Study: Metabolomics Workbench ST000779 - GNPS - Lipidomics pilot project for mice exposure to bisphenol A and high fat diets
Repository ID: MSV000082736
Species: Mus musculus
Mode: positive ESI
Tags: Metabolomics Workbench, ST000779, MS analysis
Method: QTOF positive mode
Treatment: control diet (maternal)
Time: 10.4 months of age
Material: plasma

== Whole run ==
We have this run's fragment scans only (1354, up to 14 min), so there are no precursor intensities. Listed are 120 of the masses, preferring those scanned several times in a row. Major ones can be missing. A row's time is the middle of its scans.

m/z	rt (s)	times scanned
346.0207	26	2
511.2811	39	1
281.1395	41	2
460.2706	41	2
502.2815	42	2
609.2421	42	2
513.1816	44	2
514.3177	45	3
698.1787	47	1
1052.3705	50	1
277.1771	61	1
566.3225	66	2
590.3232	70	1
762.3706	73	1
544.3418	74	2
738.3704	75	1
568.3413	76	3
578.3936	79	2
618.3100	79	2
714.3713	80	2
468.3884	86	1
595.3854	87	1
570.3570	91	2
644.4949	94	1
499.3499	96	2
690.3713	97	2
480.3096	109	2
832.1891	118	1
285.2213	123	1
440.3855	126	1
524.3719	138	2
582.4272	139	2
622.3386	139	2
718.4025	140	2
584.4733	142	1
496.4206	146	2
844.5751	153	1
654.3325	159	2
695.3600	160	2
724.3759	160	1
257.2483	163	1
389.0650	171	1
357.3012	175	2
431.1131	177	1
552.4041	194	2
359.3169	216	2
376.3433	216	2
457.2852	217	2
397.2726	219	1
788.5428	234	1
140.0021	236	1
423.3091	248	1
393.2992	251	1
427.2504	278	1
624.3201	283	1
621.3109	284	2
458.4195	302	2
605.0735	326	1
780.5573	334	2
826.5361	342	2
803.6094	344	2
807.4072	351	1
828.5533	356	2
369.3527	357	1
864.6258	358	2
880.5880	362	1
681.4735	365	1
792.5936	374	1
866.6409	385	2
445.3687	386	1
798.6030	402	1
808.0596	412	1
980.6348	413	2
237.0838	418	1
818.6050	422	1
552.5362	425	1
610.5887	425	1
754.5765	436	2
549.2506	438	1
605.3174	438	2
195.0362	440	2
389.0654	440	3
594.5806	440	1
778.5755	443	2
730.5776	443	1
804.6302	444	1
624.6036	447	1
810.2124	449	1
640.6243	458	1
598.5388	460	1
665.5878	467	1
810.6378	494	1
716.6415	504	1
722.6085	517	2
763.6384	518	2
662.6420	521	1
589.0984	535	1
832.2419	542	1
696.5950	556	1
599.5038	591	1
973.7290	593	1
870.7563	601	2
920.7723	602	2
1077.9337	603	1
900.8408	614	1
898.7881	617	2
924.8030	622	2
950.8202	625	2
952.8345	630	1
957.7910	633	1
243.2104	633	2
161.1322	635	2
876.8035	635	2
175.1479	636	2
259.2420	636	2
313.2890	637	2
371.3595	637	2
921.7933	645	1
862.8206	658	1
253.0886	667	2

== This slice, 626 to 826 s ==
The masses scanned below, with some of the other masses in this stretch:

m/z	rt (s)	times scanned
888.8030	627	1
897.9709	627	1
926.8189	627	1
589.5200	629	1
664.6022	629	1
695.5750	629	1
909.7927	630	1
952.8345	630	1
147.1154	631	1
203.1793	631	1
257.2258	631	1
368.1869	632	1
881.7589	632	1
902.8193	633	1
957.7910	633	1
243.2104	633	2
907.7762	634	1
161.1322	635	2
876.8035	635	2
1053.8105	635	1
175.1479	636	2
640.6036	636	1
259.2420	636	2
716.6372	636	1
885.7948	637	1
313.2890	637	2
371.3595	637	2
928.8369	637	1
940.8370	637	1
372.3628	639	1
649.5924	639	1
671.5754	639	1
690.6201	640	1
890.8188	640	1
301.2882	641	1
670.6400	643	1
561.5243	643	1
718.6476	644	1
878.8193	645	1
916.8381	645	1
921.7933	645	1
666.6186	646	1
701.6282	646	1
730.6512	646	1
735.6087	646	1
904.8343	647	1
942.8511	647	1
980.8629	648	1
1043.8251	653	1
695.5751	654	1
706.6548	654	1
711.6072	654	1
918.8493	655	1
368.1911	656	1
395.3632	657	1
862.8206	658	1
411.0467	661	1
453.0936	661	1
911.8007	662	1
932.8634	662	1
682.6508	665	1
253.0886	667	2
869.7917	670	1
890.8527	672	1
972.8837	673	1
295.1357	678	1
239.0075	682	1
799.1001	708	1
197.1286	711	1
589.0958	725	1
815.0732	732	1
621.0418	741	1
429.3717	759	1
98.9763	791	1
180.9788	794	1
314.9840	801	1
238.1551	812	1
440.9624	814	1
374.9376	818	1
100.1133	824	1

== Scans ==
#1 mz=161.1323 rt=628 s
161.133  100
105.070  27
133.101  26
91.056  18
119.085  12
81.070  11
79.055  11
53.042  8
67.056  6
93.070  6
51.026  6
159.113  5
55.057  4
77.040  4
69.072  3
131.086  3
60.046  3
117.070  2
Composition C12H17+; not identified further. This scan alone may not settle the call.

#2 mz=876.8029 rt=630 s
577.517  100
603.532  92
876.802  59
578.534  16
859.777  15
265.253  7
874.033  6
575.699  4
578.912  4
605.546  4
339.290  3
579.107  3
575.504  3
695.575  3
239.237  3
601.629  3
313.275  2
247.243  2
Lipid: TG 52:2 (C55H102O6, [M+NH4]+). Only the total of carbons and double bonds is known.
Annotated peaks:
- 265.253 = C18H33O+
- 859.777 = C55H103O6+
- 876.802 = precursor

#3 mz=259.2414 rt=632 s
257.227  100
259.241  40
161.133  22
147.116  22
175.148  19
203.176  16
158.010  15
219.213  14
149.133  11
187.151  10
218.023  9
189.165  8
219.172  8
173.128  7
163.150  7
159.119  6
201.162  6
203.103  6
Tentative composition C19H31+. This scan alone may not settle the call.

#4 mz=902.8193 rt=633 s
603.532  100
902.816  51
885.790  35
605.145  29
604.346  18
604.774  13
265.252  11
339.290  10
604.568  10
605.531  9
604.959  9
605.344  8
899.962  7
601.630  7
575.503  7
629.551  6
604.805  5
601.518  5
triacylglycerol; TG 54:3; C57H104O6; [M+NH4]+.
Annotated peaks:
- 265.252 = C18H33O+
- 339.290 = C21H39O3+
- 575.503 = C37H67O4+
- 601.518 = C39H69O4+
- 601.630 = C42H81O+
- 604.568 = C39H74NO3+
- 629.551 = C41H73O4+
- 885.790 = C57H105O6+
- 902.816 = precursor

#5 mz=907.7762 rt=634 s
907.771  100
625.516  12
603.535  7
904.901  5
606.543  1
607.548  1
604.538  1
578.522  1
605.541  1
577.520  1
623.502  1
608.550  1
Comes out with scan 4, and the two masses fit one molecule, C57H104O6, as [M+NH4]+ there and [M+Na]+ here. So this ion is probably C57H104NaO6+.
Annotated peaks:
- 623.502 = C39H68NaO4+
- 625.516 = C39H70NaO4+
- 907.771 = precursor

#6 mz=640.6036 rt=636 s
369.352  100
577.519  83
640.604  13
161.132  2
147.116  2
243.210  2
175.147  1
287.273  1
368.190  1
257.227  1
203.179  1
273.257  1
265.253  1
Lipid: CE 16:1 (C43H74O2, [M+NH4]+).
Annotated peaks:
- 369.352 = C27H45+
- 640.604 = precursor

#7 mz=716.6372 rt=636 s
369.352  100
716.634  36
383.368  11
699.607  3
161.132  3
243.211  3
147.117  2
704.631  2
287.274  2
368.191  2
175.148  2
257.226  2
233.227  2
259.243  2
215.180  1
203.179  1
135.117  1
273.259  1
Level 3: CE 22:5 | C49H78O2 | [M+NH4]+.
Annotated peaks:
- 369.352 = C27H45+
- 383.368 = C28H47+
- 716.634 = precursor

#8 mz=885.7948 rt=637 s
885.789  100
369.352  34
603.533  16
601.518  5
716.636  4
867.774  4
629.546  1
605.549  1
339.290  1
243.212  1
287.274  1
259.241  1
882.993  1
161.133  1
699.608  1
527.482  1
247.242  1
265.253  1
Appears at about the same time as scan 4, and the two masses fit one molecule, C57H104O6, as [M+NH4]+ there and [M+H]+ here. The ion is then C57H105O6+.
Annotated peaks:
- 369.352 = C27H45+
- 601.518 = C39H69O4+
- 716.636 = C46H84O5+•
- 885.789 = precursor

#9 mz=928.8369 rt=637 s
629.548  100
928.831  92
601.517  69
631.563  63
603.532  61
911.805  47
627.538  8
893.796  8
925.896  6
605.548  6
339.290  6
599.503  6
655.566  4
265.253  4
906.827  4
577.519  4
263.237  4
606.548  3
Level 3: TG 56:4 | C59H106O6 | [M+NH4]+.
Annotated peaks:
- 339.290 = C21H39O3+
- 599.503 = C39H67O4+
- 627.538 = C41H71O4+
- 655.566 = C43H75O4+
- 893.796 = C59H105O5+
- 911.805 = C59H107O6+
- 928.831 = precursor

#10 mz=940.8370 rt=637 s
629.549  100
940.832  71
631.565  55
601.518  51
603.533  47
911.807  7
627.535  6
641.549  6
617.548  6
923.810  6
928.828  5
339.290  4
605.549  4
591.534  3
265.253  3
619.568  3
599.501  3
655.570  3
Lipid: TG 57:5 (C60H106O6, [M+NH4]+).
Annotated peaks:
- 627.535 = C41H71O4+
- 629.549 = C41H73O4+
- 631.565 = C41H75O4+
- 641.549 = C42H73O4+
- 911.807 = C59H107O6+
- 923.810 = C60H107O6+
- 940.832 = precursor

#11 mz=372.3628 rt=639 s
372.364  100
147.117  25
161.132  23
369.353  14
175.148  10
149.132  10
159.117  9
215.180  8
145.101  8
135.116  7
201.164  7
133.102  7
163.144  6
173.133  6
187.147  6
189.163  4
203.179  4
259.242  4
Tentative composition C26H46N+.
Annotated peaks:
- 133.102 = C10H13+
- 145.101 = C11H13+
- 147.117 = C11H15+
- 159.117 = C12H15+
- 161.132 = C12H17+
- 173.133 = C13H17+
- 175.148 = C13H19+
- 189.163 = C14H21+
- 201.164 = C15H21+
- 203.179 = C15H23+
- 215.180 = C16H23+
- 259.242 = C19H31+
- 372.364 = precursor

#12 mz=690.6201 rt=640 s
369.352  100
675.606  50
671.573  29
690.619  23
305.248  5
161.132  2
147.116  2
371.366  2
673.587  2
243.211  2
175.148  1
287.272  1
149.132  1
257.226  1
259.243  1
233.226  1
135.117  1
Level 3: CE 20:4 | C47H76O2 | [M+NH4]+.
Annotated peaks:
- 305.248 = C20H33O2+
- 369.352 = C27H45+
- 690.619 = precursor

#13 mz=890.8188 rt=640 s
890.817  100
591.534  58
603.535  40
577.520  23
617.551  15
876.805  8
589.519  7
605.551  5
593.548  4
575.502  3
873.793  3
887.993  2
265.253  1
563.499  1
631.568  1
Lipid: TG 53:2 (C56H104O6, [M+NH4]+).
Annotated peaks:
- 577.520 = C37H69O4+
- 589.519 = C38H69O4+
- 591.534 = C38H71O4+
- 603.535 = C39H71O4+
- 605.551 = C39H73O4+
- 617.551 = C40H73O4+
- 873.793 = C56H105O6+
- 876.805 = C55H106NO6+
- 890.817 = precursor

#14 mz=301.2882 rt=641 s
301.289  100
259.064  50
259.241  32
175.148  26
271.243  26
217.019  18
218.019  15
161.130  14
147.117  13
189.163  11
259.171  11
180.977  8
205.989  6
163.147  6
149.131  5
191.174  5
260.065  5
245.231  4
Neutral losses: C3H6 to 259.241. Fragments with one fitting formula: 147.117 C11H15+.

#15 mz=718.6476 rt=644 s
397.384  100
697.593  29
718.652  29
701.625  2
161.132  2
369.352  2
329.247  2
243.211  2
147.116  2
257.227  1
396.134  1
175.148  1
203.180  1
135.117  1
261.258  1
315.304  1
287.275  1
Tentatively SE 29:1/20:4, CCC=CCC=CCC=CCC=CCCCCCCC(=O)OC1CCC2(C)C(=CCC3C2CCC2(C)C(C(C)CCC(CC)C(C)C)CCC32)C1 or a related isomer (C49H80O2, [M+NH4]+).
Annotated peaks:
- 397.384 = C29H49+
- 718.652 = precursor

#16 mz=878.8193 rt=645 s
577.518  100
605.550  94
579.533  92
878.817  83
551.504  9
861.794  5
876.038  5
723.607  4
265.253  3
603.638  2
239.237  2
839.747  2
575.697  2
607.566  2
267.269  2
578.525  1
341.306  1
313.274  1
Level 3: TG 52:1 | C55H104O6 | [M+NH4]+.
Annotated peaks:
- 551.504 = C35H67O4+
- 577.518 = C37H69O4+
- 605.550 = C39H73O4+
- 861.794 = C55H105O6+
- 878.817 = precursor

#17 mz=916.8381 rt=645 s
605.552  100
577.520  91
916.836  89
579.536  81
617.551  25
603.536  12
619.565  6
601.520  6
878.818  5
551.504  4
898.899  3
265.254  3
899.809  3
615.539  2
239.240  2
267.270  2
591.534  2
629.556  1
Level 3: TG 55:3 | C58H106O6 | [M+NH4]+.
Annotated peaks:
- 551.504 = C35H67O4+
- 577.520 = C37H69O4+
- 579.536 = C37H71O4+
- 601.520 = C39H69O4+
- 603.536 = C39H71O4+
- 605.552 = C39H73O4+
- 617.551 = C40H73O4+
- 878.818 = C55H108NO6+
- 916.836 = precursor

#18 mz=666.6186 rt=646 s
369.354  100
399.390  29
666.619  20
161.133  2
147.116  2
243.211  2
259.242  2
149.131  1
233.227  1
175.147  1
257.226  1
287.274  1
Fragments are those of a cholesteryl ester. Mass fits CE 18:2, C45H76O2, as [M+NH4]+.
Annotated peaks:
- 369.354 = C27H45+
- 666.619 = precursor

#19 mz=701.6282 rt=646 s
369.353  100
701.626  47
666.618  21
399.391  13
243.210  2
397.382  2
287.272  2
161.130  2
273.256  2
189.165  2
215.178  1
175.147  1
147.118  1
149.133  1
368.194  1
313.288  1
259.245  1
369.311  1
Tentative composition C49H81O2+. This scan alone may not settle the call.
Annotated peaks:
- 369.353 = C27H45+
- 701.626 = precursor

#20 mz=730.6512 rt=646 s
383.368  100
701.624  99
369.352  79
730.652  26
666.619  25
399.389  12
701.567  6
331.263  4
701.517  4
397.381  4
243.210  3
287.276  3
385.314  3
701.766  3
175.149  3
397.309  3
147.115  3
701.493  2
Formula only (level 4): ion C50H84NO2+; adduct uncertain.
Annotated peaks:
- 331.263 = C22H35O2+
- 369.352 = C27H45+
- 383.368 = C28H47+
- 399.389 = C28H49N+•
- 666.619 = C45H80NO2+
- 701.624 = C49H81O2+
- 730.652 = precursor

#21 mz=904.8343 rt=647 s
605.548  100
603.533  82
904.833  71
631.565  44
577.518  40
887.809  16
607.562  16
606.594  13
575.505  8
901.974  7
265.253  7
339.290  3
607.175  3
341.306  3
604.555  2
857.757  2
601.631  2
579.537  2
[M+NH4]+ of TG 54:2, C57H106O6 (rule-based lipid annotation). Only the total of carbons and double bonds is known.
Annotated peaks:
- 265.253 = C18H33O+
- 575.505 = C37H67O4+
- 577.518 = C37H69O4+
- 631.565 = C41H75O4+
- 887.809 = C57H107O6+
- 904.833 = precursor

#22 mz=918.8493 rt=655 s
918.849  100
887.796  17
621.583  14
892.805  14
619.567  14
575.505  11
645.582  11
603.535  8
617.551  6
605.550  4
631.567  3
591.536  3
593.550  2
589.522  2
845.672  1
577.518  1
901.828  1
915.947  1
Composition C58H112NO6+; not identified further. Likely class: Glycerolipids.
Annotated peaks:
- 575.505 = C37H67O4+
- 577.518 = C37H69O4+
- 589.522 = C38H69O4+
- 591.536 = C38H71O4+
- 593.550 = C38H73O4+
- 603.535 = C39H71O4+
- 605.550 = C39H73O4+
- 617.551 = C40H73O4+
- 619.567 = C40H75O4+
- 621.583 = C40H77O4+
- 631.567 = C41H75O4+
- 645.582 = C42H77O4+
- 901.828 = C58H109O6+
- 918.849 = precursor

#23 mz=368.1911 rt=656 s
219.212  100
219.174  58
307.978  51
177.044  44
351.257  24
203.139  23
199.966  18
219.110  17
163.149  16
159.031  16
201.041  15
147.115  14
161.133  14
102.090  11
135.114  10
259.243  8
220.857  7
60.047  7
Fragments with one fitting formula: 163.149 C12H19+, 161.133 C12H17+.

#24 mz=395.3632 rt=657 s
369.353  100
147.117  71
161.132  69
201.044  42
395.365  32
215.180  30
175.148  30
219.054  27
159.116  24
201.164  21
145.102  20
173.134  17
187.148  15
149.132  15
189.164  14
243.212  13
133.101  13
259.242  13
Fragments with one fitting formula: 173.134 C13H17+, 161.132 C12H17+, 149.132 C11H17+, 147.117 C11H15+, 145.102 C11H13+, 133.101 C10H13+.

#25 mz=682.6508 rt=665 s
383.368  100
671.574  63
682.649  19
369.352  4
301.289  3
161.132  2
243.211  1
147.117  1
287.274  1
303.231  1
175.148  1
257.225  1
Tentative composition C46H84NO2+. Likely class: Steroids and steroid derivatives.
Annotated peaks:
- 369.352 = C27H45+
- 383.368 = C28H47+
- 682.649 = precursor

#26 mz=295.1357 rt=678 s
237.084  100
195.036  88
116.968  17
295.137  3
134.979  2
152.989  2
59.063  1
Ranked ion formulas (unconfirmed): C17H16FN4+ 0.11.

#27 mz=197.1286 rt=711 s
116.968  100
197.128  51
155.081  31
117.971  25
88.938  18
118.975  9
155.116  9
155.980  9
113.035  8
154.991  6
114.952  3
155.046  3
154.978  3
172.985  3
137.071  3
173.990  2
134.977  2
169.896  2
Tentative composition C10H17N2O2+. The call may need more than this one scan.

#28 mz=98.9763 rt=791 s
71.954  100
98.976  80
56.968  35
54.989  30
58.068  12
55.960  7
Reads as inorganic or metal-containing ion.

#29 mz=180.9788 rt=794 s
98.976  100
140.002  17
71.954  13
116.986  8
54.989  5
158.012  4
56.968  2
Reads as inorganic or metal-containing ion.

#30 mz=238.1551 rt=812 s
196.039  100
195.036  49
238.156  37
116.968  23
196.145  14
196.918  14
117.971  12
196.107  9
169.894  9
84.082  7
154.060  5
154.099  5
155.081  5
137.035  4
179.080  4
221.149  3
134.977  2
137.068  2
Neutral losses: C2H2O to 196.145. Fragments with one fitting formula: 84.082 C5H10N+.

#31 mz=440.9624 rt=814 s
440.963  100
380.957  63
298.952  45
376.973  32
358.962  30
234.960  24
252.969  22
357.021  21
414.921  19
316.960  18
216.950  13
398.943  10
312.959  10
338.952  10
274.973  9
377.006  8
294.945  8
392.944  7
Reads as inorganic or metal-containing ion.

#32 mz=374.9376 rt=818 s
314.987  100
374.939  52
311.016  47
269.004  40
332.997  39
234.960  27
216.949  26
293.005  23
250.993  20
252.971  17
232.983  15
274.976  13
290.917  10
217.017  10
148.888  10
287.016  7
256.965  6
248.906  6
Reads as inorganic or metal-containing ion.

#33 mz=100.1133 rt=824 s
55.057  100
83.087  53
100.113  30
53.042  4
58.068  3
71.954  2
Neutral losses: NH3 to 83.087. Fragments with one fitting formula: 83.087 C6H11+.

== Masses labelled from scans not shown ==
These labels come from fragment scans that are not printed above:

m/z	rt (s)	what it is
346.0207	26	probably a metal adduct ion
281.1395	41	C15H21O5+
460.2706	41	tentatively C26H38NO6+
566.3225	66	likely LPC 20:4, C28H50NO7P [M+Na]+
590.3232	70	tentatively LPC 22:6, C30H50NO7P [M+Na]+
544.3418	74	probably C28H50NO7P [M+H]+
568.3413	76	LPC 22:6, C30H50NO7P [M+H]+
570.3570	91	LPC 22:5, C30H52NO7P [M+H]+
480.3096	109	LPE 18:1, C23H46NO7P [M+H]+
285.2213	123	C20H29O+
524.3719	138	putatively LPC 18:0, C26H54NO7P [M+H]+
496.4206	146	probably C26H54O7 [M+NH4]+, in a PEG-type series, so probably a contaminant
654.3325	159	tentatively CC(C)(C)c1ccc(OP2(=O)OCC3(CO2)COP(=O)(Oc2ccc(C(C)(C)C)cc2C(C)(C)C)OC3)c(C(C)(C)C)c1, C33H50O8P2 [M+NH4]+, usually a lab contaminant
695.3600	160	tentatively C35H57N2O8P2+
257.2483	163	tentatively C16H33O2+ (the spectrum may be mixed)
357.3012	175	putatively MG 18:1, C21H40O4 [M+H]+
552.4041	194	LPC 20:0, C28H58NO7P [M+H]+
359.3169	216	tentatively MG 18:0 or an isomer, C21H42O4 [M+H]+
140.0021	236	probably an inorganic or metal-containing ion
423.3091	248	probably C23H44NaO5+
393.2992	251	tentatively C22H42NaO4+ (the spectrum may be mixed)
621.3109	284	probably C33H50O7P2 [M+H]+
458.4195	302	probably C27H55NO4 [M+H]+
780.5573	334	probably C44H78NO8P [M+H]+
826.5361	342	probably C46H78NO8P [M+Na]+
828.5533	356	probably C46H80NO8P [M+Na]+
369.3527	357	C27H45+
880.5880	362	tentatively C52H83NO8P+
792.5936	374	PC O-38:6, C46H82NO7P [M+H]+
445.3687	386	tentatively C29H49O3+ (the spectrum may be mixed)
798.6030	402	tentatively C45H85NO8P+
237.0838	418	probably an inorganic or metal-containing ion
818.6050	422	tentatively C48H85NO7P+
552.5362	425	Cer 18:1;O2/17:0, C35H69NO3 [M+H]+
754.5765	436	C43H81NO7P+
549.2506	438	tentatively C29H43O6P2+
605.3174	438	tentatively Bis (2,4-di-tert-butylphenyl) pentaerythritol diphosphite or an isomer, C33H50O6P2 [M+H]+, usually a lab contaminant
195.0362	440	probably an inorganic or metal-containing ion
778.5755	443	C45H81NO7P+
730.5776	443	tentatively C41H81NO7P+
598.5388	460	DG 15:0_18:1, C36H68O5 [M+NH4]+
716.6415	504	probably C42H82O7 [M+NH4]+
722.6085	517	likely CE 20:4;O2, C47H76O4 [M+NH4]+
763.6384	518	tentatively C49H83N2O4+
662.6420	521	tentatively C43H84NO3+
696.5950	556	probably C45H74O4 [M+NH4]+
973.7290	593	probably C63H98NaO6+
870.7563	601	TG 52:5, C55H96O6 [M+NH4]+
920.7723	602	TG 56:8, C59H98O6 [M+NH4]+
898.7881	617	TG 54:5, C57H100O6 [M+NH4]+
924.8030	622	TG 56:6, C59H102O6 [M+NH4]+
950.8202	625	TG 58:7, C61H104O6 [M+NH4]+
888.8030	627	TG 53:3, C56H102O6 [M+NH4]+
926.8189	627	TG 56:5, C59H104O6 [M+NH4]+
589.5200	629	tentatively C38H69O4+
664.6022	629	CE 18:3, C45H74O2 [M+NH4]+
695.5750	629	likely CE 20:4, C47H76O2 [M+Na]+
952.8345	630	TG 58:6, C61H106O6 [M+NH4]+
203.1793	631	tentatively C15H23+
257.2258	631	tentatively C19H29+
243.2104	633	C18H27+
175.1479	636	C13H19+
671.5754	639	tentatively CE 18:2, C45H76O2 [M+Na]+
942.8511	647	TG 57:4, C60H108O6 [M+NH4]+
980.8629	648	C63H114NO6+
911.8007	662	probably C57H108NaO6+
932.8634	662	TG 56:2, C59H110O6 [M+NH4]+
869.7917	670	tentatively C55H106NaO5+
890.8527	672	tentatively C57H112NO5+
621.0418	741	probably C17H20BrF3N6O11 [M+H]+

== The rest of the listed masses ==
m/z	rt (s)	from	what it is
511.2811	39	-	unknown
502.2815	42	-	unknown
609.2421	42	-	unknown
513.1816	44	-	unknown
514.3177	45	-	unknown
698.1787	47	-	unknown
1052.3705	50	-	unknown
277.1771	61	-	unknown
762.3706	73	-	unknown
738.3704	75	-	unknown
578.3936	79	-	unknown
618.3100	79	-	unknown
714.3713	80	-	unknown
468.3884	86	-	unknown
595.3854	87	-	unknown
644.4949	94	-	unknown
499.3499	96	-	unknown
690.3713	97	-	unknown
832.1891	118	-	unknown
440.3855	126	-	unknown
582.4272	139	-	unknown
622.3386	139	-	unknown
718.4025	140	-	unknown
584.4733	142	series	likely an ethoxylated polymer, one of a series with steps of C2H4O
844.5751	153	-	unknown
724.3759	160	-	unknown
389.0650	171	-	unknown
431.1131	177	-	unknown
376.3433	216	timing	probably [M+NH4]+ of the molecule that gives 359.3169 (tentatively MG 18:0 or an isomer)
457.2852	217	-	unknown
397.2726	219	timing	probably [M+K]+ of the molecule that gives 359.3169 (tentatively MG 18:0 or an isomer)
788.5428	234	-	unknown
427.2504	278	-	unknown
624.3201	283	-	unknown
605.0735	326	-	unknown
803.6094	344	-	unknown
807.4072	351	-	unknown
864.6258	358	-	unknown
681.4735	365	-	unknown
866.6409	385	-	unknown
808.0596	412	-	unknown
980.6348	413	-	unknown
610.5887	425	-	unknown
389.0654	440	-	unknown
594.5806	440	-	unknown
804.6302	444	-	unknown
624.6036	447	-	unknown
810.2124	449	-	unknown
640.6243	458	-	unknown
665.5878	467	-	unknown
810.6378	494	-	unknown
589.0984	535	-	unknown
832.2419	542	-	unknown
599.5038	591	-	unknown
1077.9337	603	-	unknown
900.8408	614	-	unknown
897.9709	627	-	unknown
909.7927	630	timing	probably [M+H]+ of the molecule that gives 926.8189 (TG 56:5)
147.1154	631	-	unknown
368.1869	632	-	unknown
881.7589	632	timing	probably [M+Na]+ of the molecule that gives 876.8035 (TG 52:2)
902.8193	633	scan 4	TG 54:3, C57H104O6 [M+NH4]+
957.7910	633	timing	probably [M+Na]+ of the molecule that gives 952.8345 (TG 58:6)
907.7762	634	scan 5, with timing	probably [M+Na]+ of the molecule that gives 902.8193 (TG 54:3)
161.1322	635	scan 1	probably C12H17+
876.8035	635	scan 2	TG 52:2, C55H102O6 [M+NH4]+
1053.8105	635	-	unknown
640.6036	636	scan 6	CE 16:1, C43H74O2 [M+NH4]+
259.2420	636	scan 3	tentatively C19H31+
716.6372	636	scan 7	CE 22:5, C49H78O2 [M+NH4]+
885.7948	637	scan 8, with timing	probably [M+H]+ of the molecule that gives 902.8193 (TG 54:3)
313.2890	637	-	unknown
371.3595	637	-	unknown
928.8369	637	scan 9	TG 56:4, C59H106O6 [M+NH4]+
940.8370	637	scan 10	TG 57:5, C60H106O6 [M+NH4]+
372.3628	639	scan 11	tentatively C26H46N+
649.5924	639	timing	probably [M+H]+ of the molecule that gives 671.5754 (tentatively CE 18:2)
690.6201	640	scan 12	CE 20:4, C47H76O2 [M+NH4]+
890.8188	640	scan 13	TG 53:2, C56H104O6 [M+NH4]+
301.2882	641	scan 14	unknown
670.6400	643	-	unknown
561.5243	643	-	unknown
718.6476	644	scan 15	tentatively SE 29:1/20:4 or an isomer, C49H80O2 [M+NH4]+
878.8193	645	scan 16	TG 52:1, C55H104O6 [M+NH4]+
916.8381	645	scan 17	TG 55:3, C58H106O6 [M+NH4]+
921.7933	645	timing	probably [M+Na]+ of the molecule that gives 916.8381 (TG 55:3)
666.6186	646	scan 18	CE 18:2, C45H76O2 [M+NH4]+
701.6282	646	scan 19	tentatively C49H81O2+
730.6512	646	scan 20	C50H84NO2+
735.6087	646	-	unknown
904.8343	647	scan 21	TG 54:2, C57H106O6 [M+NH4]+
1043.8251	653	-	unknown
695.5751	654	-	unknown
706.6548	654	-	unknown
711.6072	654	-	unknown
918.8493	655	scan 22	C58H112NO6+
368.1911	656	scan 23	unknown
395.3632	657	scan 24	unknown
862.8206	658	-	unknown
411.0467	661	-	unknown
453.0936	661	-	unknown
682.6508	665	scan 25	tentatively C46H84NO2+
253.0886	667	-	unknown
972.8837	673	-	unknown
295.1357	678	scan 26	unknown
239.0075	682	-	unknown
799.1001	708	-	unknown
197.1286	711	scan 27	tentatively C10H17N2O2+
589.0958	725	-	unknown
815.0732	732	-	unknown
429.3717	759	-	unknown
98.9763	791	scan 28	probably an inorganic or metal-containing ion
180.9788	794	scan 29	probably an inorganic or metal-containing ion
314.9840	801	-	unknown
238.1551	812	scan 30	unknown
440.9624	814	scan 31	probably an inorganic or metal-containing ion
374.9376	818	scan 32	probably an inorganic or metal-containing ion
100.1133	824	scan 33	unknown

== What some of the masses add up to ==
- At 216 s, 3 masses probably come from one molecule, tentatively MG 18:0 or an isomer (C21H42O4): 359.3169 [M+H]+, 376.3433 [M+NH4]+ and 397.2726 [M+K]+.
- At 627 s, 2 masses probably come from one molecule, TG 56:5 (C59H104O6): 926.8189 [M+NH4]+ and 909.7927 [M+H]+.
- At 630 s, 2 masses probably come from one molecule, TG 58:6 (C61H106O6): 952.8345 [M+NH4]+ and 957.7910 [M+Na]+.
- At 633 s, 3 masses probably come from one molecule, TG 54:3 (C57H104O6): 902.8193 [M+NH4]+, 885.7948 [M+H]+ and 907.7762 [M+Na]+.
- At 635 s, 2 masses probably come from one molecule, TG 52:2 (C55H102O6): 876.8035 [M+NH4]+ and 881.7589 [M+Na]+.
- At 639 s, 2 masses probably come from one molecule, tentatively CE 18:2 (C45H76O2): 671.5754 [M+Na]+ and 649.5924 [M+H]+.
- At 645 s, 2 masses probably come from one molecule, TG 55:3 (C58H106O6): 916.8381 [M+NH4]+ and 921.7933 [M+Na]+.